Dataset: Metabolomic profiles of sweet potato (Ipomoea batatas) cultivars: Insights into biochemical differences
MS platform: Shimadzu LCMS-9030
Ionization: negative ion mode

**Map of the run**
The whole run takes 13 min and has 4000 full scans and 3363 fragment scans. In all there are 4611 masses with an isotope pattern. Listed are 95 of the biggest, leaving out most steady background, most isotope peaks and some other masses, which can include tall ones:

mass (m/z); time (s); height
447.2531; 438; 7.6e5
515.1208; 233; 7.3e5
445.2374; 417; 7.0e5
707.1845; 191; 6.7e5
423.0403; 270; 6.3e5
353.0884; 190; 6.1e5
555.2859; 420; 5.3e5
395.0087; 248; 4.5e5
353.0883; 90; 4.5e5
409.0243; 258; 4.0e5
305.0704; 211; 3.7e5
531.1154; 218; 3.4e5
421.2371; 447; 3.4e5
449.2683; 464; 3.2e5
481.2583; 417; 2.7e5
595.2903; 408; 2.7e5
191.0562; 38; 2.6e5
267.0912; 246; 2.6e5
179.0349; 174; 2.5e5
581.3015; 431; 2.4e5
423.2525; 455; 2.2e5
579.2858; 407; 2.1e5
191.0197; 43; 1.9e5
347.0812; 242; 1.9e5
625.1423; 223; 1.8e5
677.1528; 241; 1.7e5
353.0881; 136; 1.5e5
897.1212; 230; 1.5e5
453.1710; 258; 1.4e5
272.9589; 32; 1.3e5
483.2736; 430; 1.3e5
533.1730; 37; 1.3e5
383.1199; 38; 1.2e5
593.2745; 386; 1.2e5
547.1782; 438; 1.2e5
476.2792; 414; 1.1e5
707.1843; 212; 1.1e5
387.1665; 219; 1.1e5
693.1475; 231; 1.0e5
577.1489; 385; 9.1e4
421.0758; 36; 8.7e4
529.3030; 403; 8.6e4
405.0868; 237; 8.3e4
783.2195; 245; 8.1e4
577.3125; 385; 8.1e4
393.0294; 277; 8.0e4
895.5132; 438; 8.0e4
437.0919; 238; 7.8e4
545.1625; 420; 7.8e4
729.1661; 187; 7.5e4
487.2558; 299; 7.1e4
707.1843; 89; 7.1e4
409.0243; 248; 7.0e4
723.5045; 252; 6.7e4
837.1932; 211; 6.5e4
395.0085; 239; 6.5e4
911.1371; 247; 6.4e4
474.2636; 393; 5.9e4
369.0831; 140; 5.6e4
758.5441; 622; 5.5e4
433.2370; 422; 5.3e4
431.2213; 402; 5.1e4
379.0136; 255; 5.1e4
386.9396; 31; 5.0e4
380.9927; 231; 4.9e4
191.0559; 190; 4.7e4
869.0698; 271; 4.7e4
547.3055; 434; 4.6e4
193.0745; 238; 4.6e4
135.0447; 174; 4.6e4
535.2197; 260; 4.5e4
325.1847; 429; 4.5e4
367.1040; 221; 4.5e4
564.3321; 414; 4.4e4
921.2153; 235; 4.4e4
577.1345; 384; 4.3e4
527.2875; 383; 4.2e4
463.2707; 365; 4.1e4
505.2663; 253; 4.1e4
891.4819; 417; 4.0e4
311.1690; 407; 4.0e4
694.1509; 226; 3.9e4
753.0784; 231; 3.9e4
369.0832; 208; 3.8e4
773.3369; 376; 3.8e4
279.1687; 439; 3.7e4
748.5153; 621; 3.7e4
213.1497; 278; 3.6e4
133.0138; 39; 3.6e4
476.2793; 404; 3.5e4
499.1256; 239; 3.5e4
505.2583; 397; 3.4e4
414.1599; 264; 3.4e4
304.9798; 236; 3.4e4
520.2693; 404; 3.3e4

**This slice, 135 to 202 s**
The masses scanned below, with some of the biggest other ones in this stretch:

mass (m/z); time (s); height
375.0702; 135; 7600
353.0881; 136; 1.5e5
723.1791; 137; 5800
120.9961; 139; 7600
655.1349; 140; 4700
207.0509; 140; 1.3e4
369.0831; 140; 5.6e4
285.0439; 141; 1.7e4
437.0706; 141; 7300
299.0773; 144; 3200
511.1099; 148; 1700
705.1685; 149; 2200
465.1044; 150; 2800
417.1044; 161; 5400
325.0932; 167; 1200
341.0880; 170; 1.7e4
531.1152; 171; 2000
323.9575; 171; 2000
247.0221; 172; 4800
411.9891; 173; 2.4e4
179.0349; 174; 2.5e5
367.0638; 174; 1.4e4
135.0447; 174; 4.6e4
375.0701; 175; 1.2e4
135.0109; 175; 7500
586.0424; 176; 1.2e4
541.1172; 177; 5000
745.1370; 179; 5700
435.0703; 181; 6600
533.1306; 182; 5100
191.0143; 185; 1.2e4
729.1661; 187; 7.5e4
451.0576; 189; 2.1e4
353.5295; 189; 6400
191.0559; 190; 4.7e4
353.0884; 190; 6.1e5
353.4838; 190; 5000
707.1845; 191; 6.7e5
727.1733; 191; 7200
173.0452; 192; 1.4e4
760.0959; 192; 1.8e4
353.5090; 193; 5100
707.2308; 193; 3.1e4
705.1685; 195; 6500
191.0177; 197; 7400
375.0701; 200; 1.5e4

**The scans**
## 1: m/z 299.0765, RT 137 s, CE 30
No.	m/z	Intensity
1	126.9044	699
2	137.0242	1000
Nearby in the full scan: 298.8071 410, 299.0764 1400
C13H15O8-; most likely C13H16O8 as [M-H]-. No structure assigned. A better scan would help confirm this.
Candidates for C13H16O8 [M-H]-, with the chance of each: 0.10 glucosyl salicylate, O=C(OC1OC(CO)C(O)C(O)C1O)c1ccccc1O; 0.03 O=C(O)c1cccc(OC2OC(CO)C(O)C(O)C2O)c1; 0.03 1-(4-Hydroxybenzoyl)glucose, O=C(OC1OC(CO)C(O)C(O)C1O)c1ccc(O)cc1; 0.84 other
Peak assignments: m/z 137.0242 C7H5O3-

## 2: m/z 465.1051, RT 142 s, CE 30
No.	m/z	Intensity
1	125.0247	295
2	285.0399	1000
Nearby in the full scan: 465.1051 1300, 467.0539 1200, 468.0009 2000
Best ion formula, uncertain: C21H21O12-.
Peak assignments: m/z 125.0247 C6H5O3-; m/z 285.0399 C15H9O6-

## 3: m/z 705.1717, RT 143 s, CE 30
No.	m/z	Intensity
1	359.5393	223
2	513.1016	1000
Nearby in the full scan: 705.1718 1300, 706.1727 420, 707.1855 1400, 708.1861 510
Best ion formula, uncertain: C32H33O18-. A better scan would help confirm this.
Candidates for C32H34O18 [M-H]-, with the chance of each: 0.25 O=C(OC1CC(O)(C(=O)O)CC(O)C1O)C1=Cc2cc(O)c(O)cc2C(c2ccc(O)c(O)c2)C1C(=O)OC1CC(O)(C(=O)O)CC(O)C1O; 0.75 other
Peak assignments: m/z 513.1016 C25H21O12-

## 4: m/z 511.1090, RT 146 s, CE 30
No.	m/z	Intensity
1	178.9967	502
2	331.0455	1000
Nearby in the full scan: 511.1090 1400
Composition C22H23O14-; not identified further. This ion alone may not settle the call.
Peak assignments: m/z 331.0455 C16H11O8-

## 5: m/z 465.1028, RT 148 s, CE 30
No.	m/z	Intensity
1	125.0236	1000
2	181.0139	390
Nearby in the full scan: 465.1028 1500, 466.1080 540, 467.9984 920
C21H21O12-; most likely C21H22O12 as [M-H]-. No structure assigned. A better scan would help confirm this.
Peak assignments: m/z 125.0236 C6H5O3-; m/z 181.0139 C8H5O5-

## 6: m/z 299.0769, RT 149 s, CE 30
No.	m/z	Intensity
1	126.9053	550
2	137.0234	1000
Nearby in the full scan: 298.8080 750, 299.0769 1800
C13H15O8-; most likely C13H16O8 as [M-H]-. No structure assigned. A better scan would help confirm this.
Peak assignments: m/z 137.0234 C7H5O3-

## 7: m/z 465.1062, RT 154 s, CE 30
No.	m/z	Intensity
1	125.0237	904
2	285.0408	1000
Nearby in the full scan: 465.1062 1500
C21H21O12-; most likely C21H22O12 as [M-H]-. No structure assigned. A better scan would help confirm this.
Peak assignments: m/z 125.0237 C6H5O3-; m/z 285.0408 C15H9O6-

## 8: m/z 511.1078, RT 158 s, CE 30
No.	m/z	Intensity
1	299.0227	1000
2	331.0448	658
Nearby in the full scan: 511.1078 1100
Comes out with scan 5, and the two masses fit one molecule, C21H22O12, as [M-H]- there and [M+HCOO]- here. That would make the ion C22H23O14-.

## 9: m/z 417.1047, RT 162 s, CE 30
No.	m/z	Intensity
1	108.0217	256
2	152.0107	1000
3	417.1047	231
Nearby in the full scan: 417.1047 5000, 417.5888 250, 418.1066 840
[M-H]- of C17H22O12; a weak lead is O=C(O)c1cc(OC2OCC(O)C(O)C2OC2OCC(O)(CO)C2O)ccc1O or something close to it.
Candidates for C17H22O12 [M-H]-, with the chance of each: 0.30 O=C(O)c1cc(OC2OCC(O)C(O)C2OC2OCC(O)(CO)C2O)ccc1O; 0.70 other
Peak assignments: m/z 108.0217 C6H4O2-•; m/z 152.0107 C7H4O4-•; m/z 417.1047 precursor

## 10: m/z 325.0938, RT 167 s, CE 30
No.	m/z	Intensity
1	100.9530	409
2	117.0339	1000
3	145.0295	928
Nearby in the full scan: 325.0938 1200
C15H17O8-; most likely C15H18O8 as [M-H]-. No structure assigned. Likely class: Cinnamic acids and derivatives.
Candidates for C15H18O8 [M-H]-, with the chance of each: 0.37 O=C(C=Cc1ccc(O)cc1)OC1C(O)C(O)C(O)C(O)C1O; 0.11 O=C(C=Cc1ccc(O)cc1)OC1C(O)OC(CO)C(O)C1O; 0.08 O=C(C=Cc1ccc(O)cc1)OCC1OC(O)C(O)C(O)C1O; 0.05 3-O-(cis-4-coumaroyl)-glucopyranose, O=C(C=Cc1ccc(O)cc1)OC1C(O)C(O)OC(CO)C1O; 0.39 other
Peak assignments: m/z 117.0339 C8H5O-; m/z 145.0295 C9H5O2-

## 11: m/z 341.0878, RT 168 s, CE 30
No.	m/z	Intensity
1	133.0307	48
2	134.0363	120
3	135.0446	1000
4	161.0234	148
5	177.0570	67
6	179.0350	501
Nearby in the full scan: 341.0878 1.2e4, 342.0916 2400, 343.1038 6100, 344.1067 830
C15H17O9-; most likely C15H18O9 as [M-H]-. No structure assigned. Likely class: Organooxygen compounds.
Candidates for C15H18O9 [M-H]-, with the chance of each: 0.10 Glucocaffeic acid, O=C(O)C=Cc1ccc(OC2OC(CO)C(O)C(O)C2O)c(O)c1; 0.10 Caffeic acid hexoside, O=C(C=Cc1ccc(O)c(O)c1)OC1OC(CO)C(O)C(O)C1O; 0.06 Caffeic acid 3-glucoside, O=C(O)C=Cc1ccc(O)c(OC2OC(CO)C(O)C(O)C2O)c1; 0.74 other
Peak assignments: m/z 134.0363 C8H6O2-•; m/z 135.0446 C8H7O2-; m/z 161.0234 C9H5O3-; m/z 179.0350 C9H7O4-

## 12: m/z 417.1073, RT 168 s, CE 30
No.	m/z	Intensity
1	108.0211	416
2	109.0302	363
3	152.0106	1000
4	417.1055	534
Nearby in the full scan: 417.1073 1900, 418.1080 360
[M-H]- of C17H22O12; a weak lead is O=C(O)c1cc(OC2OCC(O)C(O)C2OC2OCC(O)(CO)C2O)ccc1O or something close to it. Likely class: Organooxygen compounds.
Candidates for C17H22O12 [M-H]-, with the chance of each: 0.30 O=C(O)c1cc(OC2OCC(O)C(O)C2OC2OCC(O)(CO)C2O)ccc1O; 0.70 other
Peak assignments: m/z 108.0211 C6H4O2-•; m/z 109.0302 C6H5O2-; m/z 152.0106 C7H4O4-•; m/z 417.1055 precursor

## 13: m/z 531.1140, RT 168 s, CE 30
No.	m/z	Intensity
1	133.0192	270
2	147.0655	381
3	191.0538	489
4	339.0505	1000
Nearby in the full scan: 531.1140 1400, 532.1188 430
Best ion formula, uncertain: C25H23O13-.
Peak assignments: m/z 147.0655 C6H11O4-; m/z 339.0505 C18H11O7-

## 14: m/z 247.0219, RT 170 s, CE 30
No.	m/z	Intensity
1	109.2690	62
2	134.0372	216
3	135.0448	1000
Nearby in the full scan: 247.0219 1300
C10H8NaO6-; most likely C9H8O4 as [M-H+HCOONa]-. No structure assigned. This ion alone may not settle the call.
Peak assignments: m/z 134.0372 C8H6O2-•; m/z 135.0448 C8H7O2-

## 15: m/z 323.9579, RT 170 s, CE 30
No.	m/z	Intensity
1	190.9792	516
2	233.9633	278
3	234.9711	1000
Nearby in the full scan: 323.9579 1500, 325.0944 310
Reads as inorganic or metal-containing ion.

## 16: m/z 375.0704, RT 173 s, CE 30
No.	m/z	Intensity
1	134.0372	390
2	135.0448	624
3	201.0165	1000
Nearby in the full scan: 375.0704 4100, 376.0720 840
[M+Na-2H]- of C16H18O9; probably Chlorogenic Acid, O=C(C=Cc1ccc(O)c(O)c1)OC1CC(O)(C(=O)O)CC(O)C1O or a near isomer. Likely class: Cinnamic acids and derivatives. This ion alone may not settle the call.
Peak assignments: m/z 134.0372 C8H6O2-•; m/z 135.0448 C8H7O2-; m/z 201.0165 C9H6NaO4-

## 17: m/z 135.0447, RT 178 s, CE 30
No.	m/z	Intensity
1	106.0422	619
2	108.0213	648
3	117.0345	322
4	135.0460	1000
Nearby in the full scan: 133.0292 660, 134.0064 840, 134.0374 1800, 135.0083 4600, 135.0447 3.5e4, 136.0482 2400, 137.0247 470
Composition C8H7O2-; not identified further. May be an in-source fragment.
Peak assignments: m/z 106.0422 C7H6O-•; m/z 108.0213 C6H4O2-•; m/z 117.0345 C8H5O- (loss of H2O); m/z 135.0460 precursor

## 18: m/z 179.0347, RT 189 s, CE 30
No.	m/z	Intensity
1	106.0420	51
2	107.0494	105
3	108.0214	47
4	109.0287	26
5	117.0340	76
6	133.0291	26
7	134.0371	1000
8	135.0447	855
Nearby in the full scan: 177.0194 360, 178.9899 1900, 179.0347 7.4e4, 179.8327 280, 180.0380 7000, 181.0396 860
Level 2: Caffeic acid | C9H8O4 | [M-H]- | O=C(O)C=Cc1ccc(O)c(O)c1. (Cinnamic acids and derivatives).
Peak assignments: m/z 107.0494 C7H7O- (loss of C2O3); m/z 109.0287 C6H5O2- (*c1ccc(O)c(O)c1); m/z 117.0340 C8H5O- (loss of CH2O3); m/z 133.0291 C8H5O2- (loss of CH2O2); m/z 134.0371 C8H6O2-•; m/z 135.0447 C8H7O2- (loss of CO2)

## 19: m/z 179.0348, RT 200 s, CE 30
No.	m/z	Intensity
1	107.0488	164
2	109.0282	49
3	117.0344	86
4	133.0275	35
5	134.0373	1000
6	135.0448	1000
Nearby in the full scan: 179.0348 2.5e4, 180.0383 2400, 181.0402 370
Composition C9H7O4-; not identified further. May be an in-source fragment.
Peak assignments: m/z 117.0344 C8H5O- (loss of CH2O3); m/z 134.0373 C8H6O2-•; m/z 135.0448 C8H7O2- (loss of CO2)

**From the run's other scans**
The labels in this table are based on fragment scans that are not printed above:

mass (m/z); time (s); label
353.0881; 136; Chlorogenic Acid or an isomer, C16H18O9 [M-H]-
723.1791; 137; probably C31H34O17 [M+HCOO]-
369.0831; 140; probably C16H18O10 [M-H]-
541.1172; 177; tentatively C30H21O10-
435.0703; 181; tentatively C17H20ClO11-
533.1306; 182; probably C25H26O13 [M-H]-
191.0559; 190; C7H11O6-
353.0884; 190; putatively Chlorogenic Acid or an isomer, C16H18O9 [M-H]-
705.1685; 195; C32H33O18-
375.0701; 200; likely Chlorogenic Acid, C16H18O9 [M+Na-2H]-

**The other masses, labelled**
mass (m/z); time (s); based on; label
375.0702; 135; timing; probably [M+Na-2H]- of the molecule that gives 353.0881 (Chlorogenic Acid or an isomer)
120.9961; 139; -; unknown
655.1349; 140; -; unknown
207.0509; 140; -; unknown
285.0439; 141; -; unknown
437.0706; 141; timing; probably [M-H+HCOONa]- of the molecule that gives 369.0831 (C16H18O10)
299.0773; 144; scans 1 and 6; probably C13H16O8 [M-H]-
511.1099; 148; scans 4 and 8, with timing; probably [M+HCOO]- of the molecule that gives 465.1044 (C21H22O12)
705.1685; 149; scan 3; tentatively C32H33O18-
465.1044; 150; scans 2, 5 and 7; probably C21H22O12 [M-H]-
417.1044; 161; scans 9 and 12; tentatively O=C(O)c1cc(OC2OCC(O)C(O)C2OC2OCC(O)(CO)C2O)ccc1O or an isomer, C17H22O12 [M-H]-
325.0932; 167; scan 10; probably C15H18O8 [M-H]-
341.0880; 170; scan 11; probably C15H18O9 [M-H]-
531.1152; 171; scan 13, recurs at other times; tentatively C25H23O13- (perhaps background, or a peak's tail)
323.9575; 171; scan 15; probably an inorganic or metal-containing ion
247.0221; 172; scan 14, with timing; probably [M-H+HCOONa]- of the molecule that gives 179.0349 (putatively Caffeic acid)
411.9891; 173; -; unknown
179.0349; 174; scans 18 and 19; putatively Caffeic acid, C9H8O4 [M-H]-
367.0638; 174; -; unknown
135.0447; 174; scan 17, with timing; C8H7O2-, probably an in-source fragment of the molecule that gives 179.0349 (putatively Caffeic acid)
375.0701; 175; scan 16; likely Chlorogenic Acid or an isomer, C16H18O9 [M+Na-2H]-
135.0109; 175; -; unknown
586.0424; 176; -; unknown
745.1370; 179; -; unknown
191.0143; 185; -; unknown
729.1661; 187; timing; probably [2M+Na-2H]- of the molecule that gives 353.0884 (putatively Chlorogenic Acid or an isomer)
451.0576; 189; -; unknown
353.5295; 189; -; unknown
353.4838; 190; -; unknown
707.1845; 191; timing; probably [2M-H]- of the molecule that gives 353.0884 (putatively Chlorogenic Acid or an isomer)
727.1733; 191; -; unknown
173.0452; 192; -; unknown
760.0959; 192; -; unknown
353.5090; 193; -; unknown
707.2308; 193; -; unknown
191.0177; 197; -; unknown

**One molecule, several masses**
- At 136 s, 2 masses probably come from one molecule, Chlorogenic Acid or an isomer (C16H18O9): 353.0881 [M-H]- and 375.0702 [M+Na-2H]-.
- At 140 s, 2 masses probably come from one molecule, C16H18O10: 369.0831 [M-H]- and 437.0706 [M-H+HCOONa]-.
- At 150 s, 2 masses probably come from one molecule, C21H22O12: 465.1044 [M-H]- and 511.1099 [M+HCOO]-.
- At 174 s, 3 masses probably come from one molecule, putatively Caffeic acid (C9H8O4): 179.0349 [M-H]-, 247.0221 [M-H+HCOONa]- and 135.0447 fragment.
- At 190 s, 3 masses probably come from one molecule, putatively Chlorogenic Acid or an isomer (C16H18O9): 353.0884 [M-H]-, 707.1845 [2M-H]- and 729.1661 [2M+Na-2H]-.